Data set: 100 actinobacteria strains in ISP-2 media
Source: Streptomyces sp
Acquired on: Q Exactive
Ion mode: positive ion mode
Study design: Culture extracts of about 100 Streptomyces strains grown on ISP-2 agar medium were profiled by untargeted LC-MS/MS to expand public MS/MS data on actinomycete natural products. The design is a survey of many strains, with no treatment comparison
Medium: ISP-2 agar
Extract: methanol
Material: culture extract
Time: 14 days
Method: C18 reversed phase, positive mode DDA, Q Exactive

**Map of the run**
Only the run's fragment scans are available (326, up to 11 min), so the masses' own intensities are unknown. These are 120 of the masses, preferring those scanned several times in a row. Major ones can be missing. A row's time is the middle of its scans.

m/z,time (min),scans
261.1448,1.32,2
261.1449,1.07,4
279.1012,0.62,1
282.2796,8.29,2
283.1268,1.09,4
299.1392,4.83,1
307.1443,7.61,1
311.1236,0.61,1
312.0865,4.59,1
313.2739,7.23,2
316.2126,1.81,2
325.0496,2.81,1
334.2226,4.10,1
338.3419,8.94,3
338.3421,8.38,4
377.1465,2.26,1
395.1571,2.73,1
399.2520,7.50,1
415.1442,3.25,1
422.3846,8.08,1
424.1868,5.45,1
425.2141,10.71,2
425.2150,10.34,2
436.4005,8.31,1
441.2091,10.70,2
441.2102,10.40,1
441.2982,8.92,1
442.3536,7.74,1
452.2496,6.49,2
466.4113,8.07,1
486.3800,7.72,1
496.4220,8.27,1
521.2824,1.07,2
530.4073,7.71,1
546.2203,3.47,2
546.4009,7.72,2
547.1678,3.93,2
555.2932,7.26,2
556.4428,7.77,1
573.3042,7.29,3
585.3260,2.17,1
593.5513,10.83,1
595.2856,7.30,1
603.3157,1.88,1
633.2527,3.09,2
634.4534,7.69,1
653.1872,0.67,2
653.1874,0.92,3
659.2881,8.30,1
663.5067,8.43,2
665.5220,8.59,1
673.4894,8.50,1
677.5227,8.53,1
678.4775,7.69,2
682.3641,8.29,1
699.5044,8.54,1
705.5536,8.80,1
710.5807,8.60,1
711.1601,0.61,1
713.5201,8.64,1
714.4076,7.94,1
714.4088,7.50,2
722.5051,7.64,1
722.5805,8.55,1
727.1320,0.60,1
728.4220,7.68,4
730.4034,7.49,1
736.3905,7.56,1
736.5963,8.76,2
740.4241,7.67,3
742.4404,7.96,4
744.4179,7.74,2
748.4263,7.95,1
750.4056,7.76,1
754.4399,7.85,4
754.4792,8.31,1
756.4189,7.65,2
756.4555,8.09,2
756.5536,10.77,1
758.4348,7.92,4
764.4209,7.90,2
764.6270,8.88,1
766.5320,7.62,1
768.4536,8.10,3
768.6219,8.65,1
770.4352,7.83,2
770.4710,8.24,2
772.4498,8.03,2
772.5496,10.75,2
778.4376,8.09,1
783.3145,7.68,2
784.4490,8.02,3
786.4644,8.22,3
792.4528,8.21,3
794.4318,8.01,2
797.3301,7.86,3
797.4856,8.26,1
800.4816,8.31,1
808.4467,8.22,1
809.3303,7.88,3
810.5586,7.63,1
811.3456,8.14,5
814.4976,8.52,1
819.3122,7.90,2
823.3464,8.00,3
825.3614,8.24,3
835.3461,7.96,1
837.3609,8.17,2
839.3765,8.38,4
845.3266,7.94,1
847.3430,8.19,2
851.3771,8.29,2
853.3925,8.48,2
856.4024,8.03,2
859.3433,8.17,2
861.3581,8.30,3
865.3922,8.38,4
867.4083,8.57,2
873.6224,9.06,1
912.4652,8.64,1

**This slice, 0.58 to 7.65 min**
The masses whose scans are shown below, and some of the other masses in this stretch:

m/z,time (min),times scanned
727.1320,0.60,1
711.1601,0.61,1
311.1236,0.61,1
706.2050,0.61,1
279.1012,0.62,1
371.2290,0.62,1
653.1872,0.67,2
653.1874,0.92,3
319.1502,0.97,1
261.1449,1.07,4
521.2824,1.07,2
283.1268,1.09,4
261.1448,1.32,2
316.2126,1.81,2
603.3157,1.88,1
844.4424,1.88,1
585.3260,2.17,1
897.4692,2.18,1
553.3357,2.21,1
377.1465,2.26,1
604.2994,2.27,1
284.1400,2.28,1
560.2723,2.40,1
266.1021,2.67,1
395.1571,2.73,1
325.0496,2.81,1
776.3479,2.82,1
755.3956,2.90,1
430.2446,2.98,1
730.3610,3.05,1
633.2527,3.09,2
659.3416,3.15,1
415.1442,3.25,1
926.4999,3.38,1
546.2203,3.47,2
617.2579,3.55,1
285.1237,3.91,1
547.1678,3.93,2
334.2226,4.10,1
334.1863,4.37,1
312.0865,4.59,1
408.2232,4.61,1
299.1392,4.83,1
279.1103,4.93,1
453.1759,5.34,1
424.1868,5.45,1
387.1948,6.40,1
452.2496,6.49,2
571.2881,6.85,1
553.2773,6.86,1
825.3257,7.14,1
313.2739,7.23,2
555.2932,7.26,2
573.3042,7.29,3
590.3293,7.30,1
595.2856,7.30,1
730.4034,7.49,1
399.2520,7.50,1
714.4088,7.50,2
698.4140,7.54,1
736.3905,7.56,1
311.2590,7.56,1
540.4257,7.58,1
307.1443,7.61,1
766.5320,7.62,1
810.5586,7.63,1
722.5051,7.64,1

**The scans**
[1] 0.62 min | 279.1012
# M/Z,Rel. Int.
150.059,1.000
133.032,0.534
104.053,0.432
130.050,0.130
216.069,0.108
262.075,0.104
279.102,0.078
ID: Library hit: gamma-Glutamylmethionine; C10H18N2O5S; [M+H]+; CSCCC(N=C(O)CCC(N)C(=O)O)C(=O)O. Class: Organic acids and derivatives / Carboxylic acids and derivatives.
Peaks:
  m/z 104.053 C4H10NS+ (C6H9NO5 lost)
  m/z 130.050 C5H8NO3+ (C5H11NO2S lost)
  m/z 133.032 C5H9O2S+ from *C(CCSC)C(=O)O
  m/z 150.059 C5H12NO2S+ (C5H7NO3 lost)
  m/z 216.069 C9H14NO3S+ (CH5NO2 lost)
  m/z 262.075 C10H16NO5S+ (NH3 lost)
  m/z 279.102 precursor

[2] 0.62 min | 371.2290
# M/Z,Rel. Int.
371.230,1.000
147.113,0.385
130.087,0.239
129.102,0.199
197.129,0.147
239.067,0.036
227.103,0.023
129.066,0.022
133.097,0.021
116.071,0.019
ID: C17H31N4O5+; most likely C17H30N4O5 as [M+H]+. No structure assigned. Class: Polypeptides.
Peaks:
  m/z 116.071 C5H10NO2+
  m/z 129.066 C5H9N2O2+
  m/z 129.102 C6H13N2O+
  m/z 130.087 C6H12NO2+
  m/z 133.097 C5H13N2O2+
  m/z 147.113 C6H15N2O2+
  m/z 197.129 C10H17N2O2+ (C7H14N2O3 lost)
  m/z 227.103 C10H15N2O4+ (C7H16N2O lost)
  m/z 371.230 precursor
Candidates for C17H30N4O5 [M+H]+, with the chance of each:
  0.24 Pyroglutamylisoleucyllysine, CCC(C)C(NC(=O)C1CCC(=O)N1)C(=O)NC(CCCCN)C(=O)O
  0.18 PyroGlu-Leu-Lys, CC(C)CC(NC(=O)C1CCC(=O)N1)C(=O)NC(CCCCN)C(=O)O
  0.58 other

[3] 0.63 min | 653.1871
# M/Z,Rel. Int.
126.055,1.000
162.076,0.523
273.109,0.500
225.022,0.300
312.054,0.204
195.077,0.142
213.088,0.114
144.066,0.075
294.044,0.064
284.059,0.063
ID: Small ions: 144.066 C6H10NO3+, 126.055 C6H8NO2+.

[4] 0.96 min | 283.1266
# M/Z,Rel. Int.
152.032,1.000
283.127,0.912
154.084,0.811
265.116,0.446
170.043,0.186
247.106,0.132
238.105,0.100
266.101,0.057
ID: Tentatively gamma-Glutamylleucine, CC(C)CC(NC(=O)CCC(N)C(=O)O)C(=O)O or a related isomer (C11H20N2O5, [M+Na]+). Class: Carboxylic acids and derivatives.
Peaks:
  m/z 152.032 C5H7NNaO3+ (C6H13NO2 lost)
  m/z 154.084 C6H13NNaO2+ (C5H7NO3 lost)
  m/z 170.043 C5H9NNaO4+ (C6H11NO lost)
  m/z 238.105 C10H17NNaO4+ (CH3NO lost)
  m/z 265.116 C11H18N2NaO4+ (H2O lost)
  m/z 266.101 C11H17NNaO5+ (NH3 lost)
  m/z 283.127 precursor
Candidates for C11H20N2O5 [M+Na]+, with the chance of each:
  0.15 gamma-Glutamylleucine, CC(C)CC(NC(=O)CCC(N)C(=O)O)C(=O)O
  0.05 gamma-Glu-Ile, CCC(C)C(NC(=O)CCC(N)C(=O)O)C(=O)O
  0.80 other

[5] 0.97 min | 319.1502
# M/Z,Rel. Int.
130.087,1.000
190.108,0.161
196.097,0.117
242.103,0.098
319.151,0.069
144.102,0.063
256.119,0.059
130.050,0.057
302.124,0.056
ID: C13H23N2O7+; most likely C13H22N2O7 as [M+H]+. No structure assigned. Class: Carboxylic acids and derivatives.
Peaks:
  m/z 130.050 C5H8NO3+ (C8H15NO4 lost)
  m/z 130.087 C6H12NO2+ (C7H11NO5 lost)
  m/z 144.102 C7H14NO2+ (C6H9NO5 lost)
  m/z 190.108 C8H16NO4+ (C5H7NO3 lost)
  m/z 196.097 C10H14NO3+ (C3H9NO4 lost)
  m/z 242.103 C11H16NO5+ (C2H7NO2 lost)
  m/z 256.119 C12H18NO5+ (CH5NO2 lost)
  m/z 302.124 C13H20NO7+ (NH3 lost)
  m/z 319.151 precursor

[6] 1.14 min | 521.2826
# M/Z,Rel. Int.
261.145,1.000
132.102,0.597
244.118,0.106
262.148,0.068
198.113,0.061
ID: Elutes with scan 4, and the two masses fit one molecule, C11H20N2O5, as [M+Na]+ there and [2M+H]+ here. The ion is then C22H41N4O10+.
Peaks:
  m/z 132.102 C6H14NO2+
  m/z 198.113 C10H16NO3+
  m/z 244.118 C11H18NO5+
  m/z 261.145 C11H21N2O5+

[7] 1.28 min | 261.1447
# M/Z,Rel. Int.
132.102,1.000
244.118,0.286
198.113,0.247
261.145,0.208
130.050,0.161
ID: Tentatively gamma-Glutamylleucine, CC(C)CC(NC(=O)CCC(N)C(=O)O)C(=O)O or a related isomer (C11H20N2O5, [M+H]+). Class: Carboxylic acids and derivatives.
Peaks:
  m/z 130.050 C5H8NO3+ (C6H13NO2 lost)
  m/z 132.102 C6H14NO2+ (C5H7NO3 lost)
  m/z 198.113 C10H16NO3+ (CH5NO2 lost)
  m/z 244.118 C11H18NO5+ (NH3 lost)
  m/z 261.145 precursor

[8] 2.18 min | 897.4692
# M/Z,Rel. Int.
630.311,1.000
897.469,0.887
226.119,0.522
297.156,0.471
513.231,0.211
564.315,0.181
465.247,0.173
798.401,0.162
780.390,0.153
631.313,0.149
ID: Unassigned.

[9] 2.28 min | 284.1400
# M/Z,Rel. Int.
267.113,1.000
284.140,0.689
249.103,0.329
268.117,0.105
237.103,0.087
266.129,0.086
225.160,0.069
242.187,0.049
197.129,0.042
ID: Ion formula C16H18N3O2+; adduct and structure open.
Peaks:
  m/z 237.103 C15H13N2O+ (CH5NO lost)
  m/z 249.103 C16H13N2O+ (H2O + NH3 lost)
  m/z 266.129 C16H16N3O+ (H2O lost)
  m/z 267.113 C16H15N2O2+ (NH3 lost)
  m/z 284.140 precursor

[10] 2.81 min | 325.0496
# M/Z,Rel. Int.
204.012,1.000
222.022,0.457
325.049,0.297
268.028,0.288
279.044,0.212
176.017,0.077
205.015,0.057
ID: C13H13N2O6S+; most likely C13H12N2O6S as [M+H]+. No structure assigned. Class: Carboxylic acids and derivatives.
Peaks:
  m/z 176.017 C9H6NOS+ (C4H7NO5 lost)
  m/z 204.012 C10H6NO2S+ (C3H7NO4 lost)
  m/z 222.022 C10H8NO3S+ (C3H5NO3 lost)
  m/z 268.028 C11H10NO5S+ (C2H3NO lost)
  m/z 279.044 C12H11N2O4S+ (CH2O2 lost)
  m/z 325.049 precursor

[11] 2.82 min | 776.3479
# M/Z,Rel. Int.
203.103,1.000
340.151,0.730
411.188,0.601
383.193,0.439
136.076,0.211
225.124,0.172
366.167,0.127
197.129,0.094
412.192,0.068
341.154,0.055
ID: C35H50N7O13+; most likely C35H49N7O13 as [M+H]+. No structure assigned. Class: Polypeptides.
Peaks:
  m/z 136.076 C8H10NO+
  m/z 197.129 C10H17N2O2+
  m/z 225.124 C11H17N2O3+
Candidates for C35H49N7O13 [M+H]+, with the chance of each:
  0.10 CC(C)CC(NC(=O)C1CCC(=O)N1)C(=O)NC(CC(=O)O)C(=O)NC(C)C(=O)NC(Cc1ccc(O)cc1)C(=O)N1CCCC1C(=O)NC(CO)C(=O)O (in silico)
  0.90 other

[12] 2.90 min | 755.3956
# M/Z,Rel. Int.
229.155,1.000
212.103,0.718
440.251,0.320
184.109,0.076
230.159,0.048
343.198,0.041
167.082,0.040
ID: C33H55N8O12+; most likely C33H54N8O12 as [M+H]+. No structure assigned.
Peaks:
  m/z 167.082 C8H11N2O2+
  m/z 184.109 C8H14N3O2+
  m/z 212.103 C9H14N3O3+
  m/z 229.155 C11H21N2O3+

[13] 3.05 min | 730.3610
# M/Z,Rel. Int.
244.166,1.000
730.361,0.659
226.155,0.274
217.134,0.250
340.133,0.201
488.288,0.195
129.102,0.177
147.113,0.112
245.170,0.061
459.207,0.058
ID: C35H52N7O8S+; most likely C35H51N7O8S as [M+H]+. No structure assigned.
Peaks:
  m/z 129.102 C6H13N2O+
  m/z 147.113 C6H15N2O2+
  m/z 217.134 C13H17N2O+
  m/z 226.155 C11H20N3O2+
  m/z 244.166 C11H22N3O3+
  m/z 730.361 precursor
Candidates for C35H51N7O8S [M+H]+, with the chance of each:
  0.23 CSCCC(NC(=O)C1CCC(=O)N1)C(=O)N1CCCC1C(=O)NC(Cc1ccccc1)C(=O)N1CCCC1C(=O)NC(CCCCN)C(=O)O (in silico)
  0.77 other

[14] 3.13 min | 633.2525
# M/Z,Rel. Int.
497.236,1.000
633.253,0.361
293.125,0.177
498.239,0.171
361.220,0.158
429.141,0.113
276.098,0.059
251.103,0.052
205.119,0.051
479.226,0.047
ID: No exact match. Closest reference: Mirubactin, N=C(N)NCCCC(NC(=O)c1cccc(O)c1O)C(=O)NC(CCCN(C=O)OC(=O)c1cccc(O)c1O)C(=O)O ([M+H]+ 605.2202), shifted by +28.0313 (+C2H4). (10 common, 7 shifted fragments) So [M+H]+ of C28H36N6O11. The formula is firmer than the structure.
Peaks:
  m/z 276.098 C13H14N3O4+
  m/z 293.125 C13H17N4O4+
  m/z 633.253 precursor

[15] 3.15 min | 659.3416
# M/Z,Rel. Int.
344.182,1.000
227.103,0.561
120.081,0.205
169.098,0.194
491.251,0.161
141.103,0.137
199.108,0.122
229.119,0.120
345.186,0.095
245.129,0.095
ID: C32H47N6O9+; most likely C32H46N6O9 as [M+H]+. No structure assigned. Class: Carboxylic acids and derivatives.
Peaks:
  m/z 120.081 C8H10N+
  m/z 141.103 C7H13N2O+
  m/z 169.098 C8H13N2O2+
  m/z 199.108 C9H15N2O3+
  m/z 245.129 C14H17N2O2+
  m/z 344.182 C15H26N3O6+
  m/z 491.251 C24H35N4O7+ (C8H12N2O2 lost)
Candidates for C32H46N6O9 [M+H]+, with the chance of each:
  0.23 CC(N)C(=O)N1CCCC1C(=O)NC(Cc1ccccc1)C(=O)N1CCCC1C(=O)NC(CCC(=O)O)C(=O)NC(C(=O)O)C(C)C (in silico)
  0.77 other

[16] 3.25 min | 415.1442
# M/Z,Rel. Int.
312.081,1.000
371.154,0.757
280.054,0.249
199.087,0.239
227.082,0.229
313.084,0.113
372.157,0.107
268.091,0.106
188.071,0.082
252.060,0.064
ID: Best ion formula, uncertain: C20H23N4O4S+.
Peaks:
  m/z 188.071 C11H10NO2+
  m/z 252.060 C14H10N3S+ (C6H13NO4 lost)
  m/z 268.091 C15H14N3S+ (C5H9NO4 lost)
  m/z 280.054 C15H10N3OS+ (C5H13NO3 lost)
  m/z 312.081 C16H14N3O2S+ (C4H9NO2 lost)
  m/z 371.154 C19H23N4O2S+ (CO2 lost)

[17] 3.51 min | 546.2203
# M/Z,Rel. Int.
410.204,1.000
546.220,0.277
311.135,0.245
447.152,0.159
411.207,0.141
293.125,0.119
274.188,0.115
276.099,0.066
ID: C25H32N5O9+; most likely C25H31N5O9 as [M+H]+. No structure assigned. Class: Carboxylic acids and derivatives.
Peaks:
  m/z 274.188 C11H24N5O3+
  m/z 276.099 C13H14N3O4+
  m/z 293.125 C13H17N4O4+
  m/z 311.135 C13H19N4O5+
  m/z 410.204 C18H28N5O6+ (C7H4O3 lost)
  m/z 447.152 C20H23N4O8+ (C5H9NO lost)
  m/z 546.220 precursor
Candidates for C25H31N5O9 [M+H]+, with the chance of each:
  0.16 CC(C)C(NC(=O)C(CCCNC(=N)NC(=O)c1cccc(O)c1O)NC(=O)c1cccc(O)c1O)C(=O)O (in silico)
  0.84 other

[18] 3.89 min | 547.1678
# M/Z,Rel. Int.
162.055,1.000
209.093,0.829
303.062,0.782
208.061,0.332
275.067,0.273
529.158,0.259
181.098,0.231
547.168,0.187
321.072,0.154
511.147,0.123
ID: Ranked ion formulas (unconfirmed): C27H28N2NaO9+, score 0.45. Precursor loses H2O to 529.158, 2 H2O to 511.147.

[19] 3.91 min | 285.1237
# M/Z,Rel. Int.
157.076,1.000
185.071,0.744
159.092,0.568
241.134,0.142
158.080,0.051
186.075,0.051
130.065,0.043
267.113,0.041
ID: C16H17N2O3+; most likely C16H16N2O3 as [M+H]+. No structure assigned.
Peaks:
  m/z 130.065 C9H8N+ (C7H9NO3 lost)
  m/z 157.076 C10H9N2+ (C6H8O3 lost)
  m/z 159.092 C10H11N2+ (C6H6O3 lost)
  m/z 185.071 C11H9N2O+ (C5H8O2 lost)
  m/z 241.134 C15H17N2O+ (CO2 lost)
  m/z 267.113 C16H15N2O2+ (H2O lost)
Candidates for C16H16N2O3 [M+H]+, with the chance of each:
  0.27 CC(C)=CC(=O)NC(=Cc1c[nH]c2ccccc12)C(=O)O
  0.73 other

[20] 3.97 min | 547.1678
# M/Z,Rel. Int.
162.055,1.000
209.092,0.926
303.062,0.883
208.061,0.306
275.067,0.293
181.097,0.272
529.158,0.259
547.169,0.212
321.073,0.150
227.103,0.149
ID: Ranked ion formulas (unconfirmed): C27H28N2NaO9+, score 0.32. Precursor loses H2O to 529.158.

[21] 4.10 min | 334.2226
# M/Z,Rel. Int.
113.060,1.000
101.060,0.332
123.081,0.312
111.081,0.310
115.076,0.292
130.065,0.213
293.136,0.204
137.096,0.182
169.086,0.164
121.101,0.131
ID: Ion formula C16H32NO6+; adduct and structure open.
Peaks:
  m/z 101.060 C5H9O2+
  m/z 111.081 C7H11O+
  m/z 113.060 C6H9O2+
  m/z 115.076 C6H11O2+
  m/z 121.101 C9H13+
  m/z 123.081 C8H11O+
  m/z 137.096 C9H13O+
  m/z 169.086 C9H13O3+

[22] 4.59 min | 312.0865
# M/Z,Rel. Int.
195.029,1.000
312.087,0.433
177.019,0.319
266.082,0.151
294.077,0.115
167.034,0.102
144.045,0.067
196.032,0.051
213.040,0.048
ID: C17H14NO5+; most likely C17H13NO5 as [M+H]+. No structure assigned.
Peaks:
  m/z 144.045 C9H6NO+ (C8H8O4 lost)
  m/z 167.034 C8H7O4+ (C9H7NO lost)
  m/z 177.019 C9H5O4+ (C8H9NO lost)
  m/z 195.029 C9H7O5+ (C8H7N lost)
  m/z 266.082 C16H12NO3+ (CH2O2 lost)
  m/z 294.077 C17H12NO4+ (H2O lost)
  m/z 312.087 precursor

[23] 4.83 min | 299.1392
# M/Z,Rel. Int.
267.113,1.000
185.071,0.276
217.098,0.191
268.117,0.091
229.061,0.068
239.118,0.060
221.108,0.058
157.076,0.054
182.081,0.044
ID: C17H19N2O3+; most likely C17H18N2O3 as [M+H]+. No structure assigned.
Peaks:
  m/z 157.076 C10H9N2+ (C7H10O3 lost)
  m/z 182.081 C9H12NO3+ (C8H7N lost)
  m/z 185.071 C11H9N2O+ (C6H10O2 lost)
  m/z 217.098 C12H13N2O2+ (C5H6O lost)
  m/z 221.108 C15H13N2+ (C2H6O3 lost)
  m/z 229.061 C12H9N2O3+ (C5H10 lost)
  m/z 239.118 C15H15N2O+ (C2H4O2 lost)
  m/z 267.113 C16H15N2O2+ (CH4O lost)
Candidates for C17H18N2O3 [M+H]+, with the chance of each:
  0.18 COC(=O)C(=Cc1c[nH]c2ccccc12)NC(=O)C=C(C)C (in silico)
  0.82 other

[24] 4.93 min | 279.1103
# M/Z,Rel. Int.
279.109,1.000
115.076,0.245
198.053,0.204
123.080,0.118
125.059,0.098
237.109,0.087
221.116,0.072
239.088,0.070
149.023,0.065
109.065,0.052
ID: Small ions: 115.076 C6H11O2+.

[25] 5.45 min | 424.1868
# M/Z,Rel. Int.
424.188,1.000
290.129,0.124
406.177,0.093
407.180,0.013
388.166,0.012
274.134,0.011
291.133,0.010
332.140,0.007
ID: Best ion formula, uncertain: C23H26N3O5+.
Peaks:
  m/z 274.134 C18H16N3+ (C5H10O5 lost)
  m/z 290.129 C18H16N3O+ (C5H10O4 lost)
  m/z 332.140 C20H18N3O2+ (C3H8O3 lost)
  m/z 388.166 C23H22N3O3+ (2 H2O lost)
  m/z 406.177 C23H24N3O4+ (H2O lost)
  m/z 424.188 precursor

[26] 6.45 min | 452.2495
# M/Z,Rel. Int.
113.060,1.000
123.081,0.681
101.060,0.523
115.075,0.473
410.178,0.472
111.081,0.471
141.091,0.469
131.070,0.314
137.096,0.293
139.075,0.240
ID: Best ion formula, uncertain: C20H38NO10+.
Peaks:
  m/z 101.060 C5H9O2+
  m/z 111.081 C7H11O+
  m/z 113.060 C6H9O2+
  m/z 115.075 C6H11O2+
  m/z 123.081 C8H11O+
  m/z 131.070 C6H11O3+
  m/z 137.096 C9H13O+
  m/z 139.075 C8H11O2+
  m/z 141.091 C8H13O2+

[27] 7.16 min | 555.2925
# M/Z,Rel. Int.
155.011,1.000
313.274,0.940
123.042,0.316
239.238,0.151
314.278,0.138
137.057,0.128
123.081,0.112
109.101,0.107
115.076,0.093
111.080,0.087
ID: Best ion formula, uncertain: C25H48O11P+. Another ion of the same compound would help confirm this.
Peaks:
  m/z 109.101 C8H13+
  m/z 111.080 C7H11O+
  m/z 115.076 C6H11O2+
  m/z 123.081 C8H11O+
  m/z 155.011 C3H8O5P+
  m/z 239.238 C16H31O+
  m/z 313.274 C19H37O3+

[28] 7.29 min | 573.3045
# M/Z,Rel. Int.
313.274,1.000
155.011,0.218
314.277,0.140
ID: Likely the lipid LPI 16:0 (C25H49O12P, [M+H]+).
Peaks:
  m/z 155.011 C3H8O5P+
  m/z 313.274 C19H37O3+

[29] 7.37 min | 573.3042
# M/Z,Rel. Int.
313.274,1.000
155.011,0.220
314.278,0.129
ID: Likely the lipid LPI 16:0 (C25H49O12P, [M+H]+).
Peaks:
  m/z 155.011 C3H8O5P+
  m/z 313.274 C19H37O3+

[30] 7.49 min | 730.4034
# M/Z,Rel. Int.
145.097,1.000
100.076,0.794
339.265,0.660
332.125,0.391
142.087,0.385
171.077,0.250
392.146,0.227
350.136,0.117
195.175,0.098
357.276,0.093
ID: Tentatively Nocardimicin A, CCCCCCCCCC(OC(=O)C(CCCCN(O)C(C)=O)NC(=O)c1coc(-c2ccccc2O)n1)C(C)C(=O)NC1CCCCN(O)C1=O or a related isomer (C37H55N5O10, [M+H]+). Class: Carboxylic acids and derivatives.
Peaks:
  m/z 100.076 C5H10NO+
  m/z 142.087 C7H12NO2+
  m/z 145.097 C6H13N2O2+
  m/z 171.077 C7H11N2O3+
  m/z 195.175 C13H23O+
  m/z 332.125 C16H18N3O5+
  m/z 339.265 C19H35N2O3+
  m/z 350.136 C16H20N3O6+
  m/z 357.276 C19H37N2O4+
  m/z 392.146 C18H22N3O7+
Candidates for C37H55N5O10 [M+H]+, with the chance of each:
  0.30 Nocardimicin A, CCCCCCCCCC(OC(=O)C(CCCCN(O)C(C)=O)NC(=O)c1coc(-c2ccccc2O)n1)C(C)C(=O)NC1CCCCN(O)C1=O
  0.70 other

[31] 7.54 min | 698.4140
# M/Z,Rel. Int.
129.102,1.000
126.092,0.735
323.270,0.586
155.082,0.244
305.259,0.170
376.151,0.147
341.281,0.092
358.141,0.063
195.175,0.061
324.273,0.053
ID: Small ions: 129.102 C6H13N2O+, 126.092 C7H12NO+.

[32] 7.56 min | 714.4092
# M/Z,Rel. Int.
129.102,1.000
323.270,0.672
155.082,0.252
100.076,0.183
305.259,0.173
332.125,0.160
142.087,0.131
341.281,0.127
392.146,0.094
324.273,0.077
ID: C37H56N5O9+; most likely C37H55N5O9 as [M+H]+. No structure assigned. Class: Carboxylic acids and derivatives.
Peaks:
  m/z 100.076 C5H10NO+
  m/z 129.102 C6H13N2O+
  m/z 142.087 C7H12NO2+
  m/z 155.082 C7H11N2O2+
  m/z 305.259 C19H33N2O+
  m/z 323.270 C19H35N2O2+
  m/z 332.125 C16H18N3O5+
  m/z 341.281 C19H37N2O3+
  m/z 392.146 C18H22N3O7+

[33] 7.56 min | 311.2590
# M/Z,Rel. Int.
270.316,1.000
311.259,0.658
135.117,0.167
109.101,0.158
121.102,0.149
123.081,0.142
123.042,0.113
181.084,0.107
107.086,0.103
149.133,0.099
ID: Best ion formula, uncertain: C19H35O3+.

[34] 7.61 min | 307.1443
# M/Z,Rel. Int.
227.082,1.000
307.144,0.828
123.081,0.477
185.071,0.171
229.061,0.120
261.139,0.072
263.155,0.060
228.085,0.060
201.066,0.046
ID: C19H19N2O2+; most likely C19H18N2O2 as [M+H]+. No structure assigned.
Peaks:
  m/z 123.081 C8H11O+ (C11H8N2O lost)
  m/z 185.071 C11H9N2O+ (C8H10O lost)
  m/z 201.066 C11H9N2O2+ (C8H10 lost)
  m/z 227.082 C13H11N2O2+ (C6H8 lost)
  m/z 261.139 C18H17N2+ (CH2O2 lost)
  m/z 263.155 C18H19N2+ (CO2 lost)
  m/z 307.144 precursor

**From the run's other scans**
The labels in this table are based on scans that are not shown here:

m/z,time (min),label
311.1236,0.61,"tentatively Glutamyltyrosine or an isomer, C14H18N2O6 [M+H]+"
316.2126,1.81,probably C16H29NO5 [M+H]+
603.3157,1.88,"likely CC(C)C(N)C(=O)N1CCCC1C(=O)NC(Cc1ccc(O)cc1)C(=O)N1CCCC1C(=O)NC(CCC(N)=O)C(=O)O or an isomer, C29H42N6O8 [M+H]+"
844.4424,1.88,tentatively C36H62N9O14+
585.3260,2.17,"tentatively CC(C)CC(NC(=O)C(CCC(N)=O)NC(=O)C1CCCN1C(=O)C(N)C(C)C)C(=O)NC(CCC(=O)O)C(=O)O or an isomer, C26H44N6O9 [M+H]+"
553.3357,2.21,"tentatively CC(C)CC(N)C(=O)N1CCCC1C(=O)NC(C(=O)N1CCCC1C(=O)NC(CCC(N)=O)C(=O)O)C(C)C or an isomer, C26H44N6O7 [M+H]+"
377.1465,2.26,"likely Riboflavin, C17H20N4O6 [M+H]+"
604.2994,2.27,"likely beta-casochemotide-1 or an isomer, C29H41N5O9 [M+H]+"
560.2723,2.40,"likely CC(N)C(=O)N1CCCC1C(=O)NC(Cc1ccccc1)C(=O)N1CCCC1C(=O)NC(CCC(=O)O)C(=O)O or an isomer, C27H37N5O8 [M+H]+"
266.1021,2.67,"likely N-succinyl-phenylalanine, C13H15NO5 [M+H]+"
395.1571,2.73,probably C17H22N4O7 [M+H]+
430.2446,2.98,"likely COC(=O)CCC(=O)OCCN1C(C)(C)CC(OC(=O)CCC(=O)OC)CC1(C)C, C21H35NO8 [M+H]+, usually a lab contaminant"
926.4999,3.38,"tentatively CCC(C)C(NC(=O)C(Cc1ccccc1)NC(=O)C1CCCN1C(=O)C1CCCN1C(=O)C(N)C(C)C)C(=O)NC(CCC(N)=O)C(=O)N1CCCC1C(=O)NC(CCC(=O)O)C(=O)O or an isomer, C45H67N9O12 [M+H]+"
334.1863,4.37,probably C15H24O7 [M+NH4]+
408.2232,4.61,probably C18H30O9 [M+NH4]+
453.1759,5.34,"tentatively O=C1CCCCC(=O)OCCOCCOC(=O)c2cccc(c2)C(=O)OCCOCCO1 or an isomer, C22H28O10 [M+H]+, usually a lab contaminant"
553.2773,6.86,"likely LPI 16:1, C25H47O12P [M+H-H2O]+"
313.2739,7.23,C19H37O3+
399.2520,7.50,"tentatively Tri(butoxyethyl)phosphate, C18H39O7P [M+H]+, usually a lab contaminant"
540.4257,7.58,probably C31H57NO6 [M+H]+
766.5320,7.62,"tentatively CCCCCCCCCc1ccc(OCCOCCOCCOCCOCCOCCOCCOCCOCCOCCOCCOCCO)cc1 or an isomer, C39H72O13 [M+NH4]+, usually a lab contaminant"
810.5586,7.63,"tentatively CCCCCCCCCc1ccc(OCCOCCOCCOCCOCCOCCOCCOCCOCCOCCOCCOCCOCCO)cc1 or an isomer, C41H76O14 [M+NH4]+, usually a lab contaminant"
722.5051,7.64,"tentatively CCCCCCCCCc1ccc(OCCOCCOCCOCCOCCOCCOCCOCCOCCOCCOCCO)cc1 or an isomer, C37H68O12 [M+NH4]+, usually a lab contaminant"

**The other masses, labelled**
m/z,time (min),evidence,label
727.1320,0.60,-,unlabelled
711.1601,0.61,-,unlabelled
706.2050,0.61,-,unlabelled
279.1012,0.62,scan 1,"putatively gamma-Glutamylmethionine, C10H18N2O5S [M+H]+"
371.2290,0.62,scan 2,probably C17H30N4O5 [M+H]+
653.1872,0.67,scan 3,unlabelled
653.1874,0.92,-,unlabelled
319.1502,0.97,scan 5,probably C13H22N2O7 [M+H]+
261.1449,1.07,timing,probably [M+H]+ of the molecule that gives 283.1268 (tentatively gamma-Glutamylleucine or an isomer)
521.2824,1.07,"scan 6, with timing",probably [2M+H]+ of the molecule that gives 283.1268 (tentatively gamma-Glutamylleucine or an isomer)
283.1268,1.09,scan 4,"tentatively gamma-Glutamylleucine or an isomer, C11H20N2O5 [M+Na]+"
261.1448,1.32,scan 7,"tentatively gamma-Glutamylleucine or an isomer, C11H20N2O5 [M+H]+"
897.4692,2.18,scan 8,unlabelled
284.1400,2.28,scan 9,C16H18N3O2+
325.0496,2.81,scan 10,probably C13H12N2O6S [M+H]+
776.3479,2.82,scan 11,probably C35H49N7O13 [M+H]+
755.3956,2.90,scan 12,probably C33H54N8O12 [M+H]+
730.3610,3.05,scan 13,probably C35H51N7O8S [M+H]+
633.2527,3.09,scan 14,probably C28H36N6O11 [M+H]+
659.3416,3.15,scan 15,probably C32H46N6O9 [M+H]+
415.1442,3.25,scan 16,tentatively C20H23N4O4S+
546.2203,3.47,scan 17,probably C25H31N5O9 [M+H]+
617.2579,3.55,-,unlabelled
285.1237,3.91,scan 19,probably C16H16N2O3 [M+H]+
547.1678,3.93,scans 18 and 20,unlabelled
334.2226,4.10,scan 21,C16H32NO6+
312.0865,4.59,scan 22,probably C17H13NO5 [M+H]+
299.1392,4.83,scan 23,probably C17H18N2O3 [M+H]+
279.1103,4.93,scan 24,unlabelled
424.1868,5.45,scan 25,tentatively C23H26N3O5+
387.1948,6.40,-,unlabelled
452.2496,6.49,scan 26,tentatively C20H38NO10+
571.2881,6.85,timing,probably [M+H]+ of the molecule that gives 553.2773 (likely LPI 16:1)
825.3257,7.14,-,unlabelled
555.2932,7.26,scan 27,tentatively C25H48O11P+
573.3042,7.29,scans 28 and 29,"likely LPI 16:0, C25H49O12P [M+H]+"
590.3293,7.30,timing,probably [M+NH4]+ of the molecule that gives 573.3042 (likely LPI 16:0)
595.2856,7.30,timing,probably [M+Na]+ of the molecule that gives 573.3042 (likely LPI 16:0)
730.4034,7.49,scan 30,"tentatively Nocardimicin A or an isomer, C37H55N5O10 [M+H]+"
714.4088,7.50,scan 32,probably C37H55N5O9 [M+H]+
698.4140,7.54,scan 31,unlabelled
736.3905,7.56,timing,probably [M+Na]+ of the molecule that gives 714.4088 (C37H55N5O9)
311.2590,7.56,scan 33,tentatively C19H35O3+
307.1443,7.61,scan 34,probably C19H18N2O2 [M+H]+

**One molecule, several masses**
- At 1.09 min, 3 masses probably come from one molecule, tentatively gamma-Glutamylleucine or an isomer (C11H20N2O5): 283.1268 [M+Na]+, 261.1449 [M+H]+ and 521.2824 [2M+H]+.
- At 6.86 min, 2 masses probably come from one molecule, likely LPI 16:1 (C25H47O12P): 553.2773 [M+H-H2O]+ and 571.2881 [M+H]+.
- At 7.29 min, 3 masses probably come from one molecule, likely LPI 16:0 (C25H49O12P): 573.3042 [M+H]+, 595.2856 [M+Na]+ and 590.3293 [M+NH4]+.
- At 7.50 min, 2 masses probably come from one molecule, C37H55N5O9: 714.4088 [M+H]+ and 736.3905 [M+Na]+.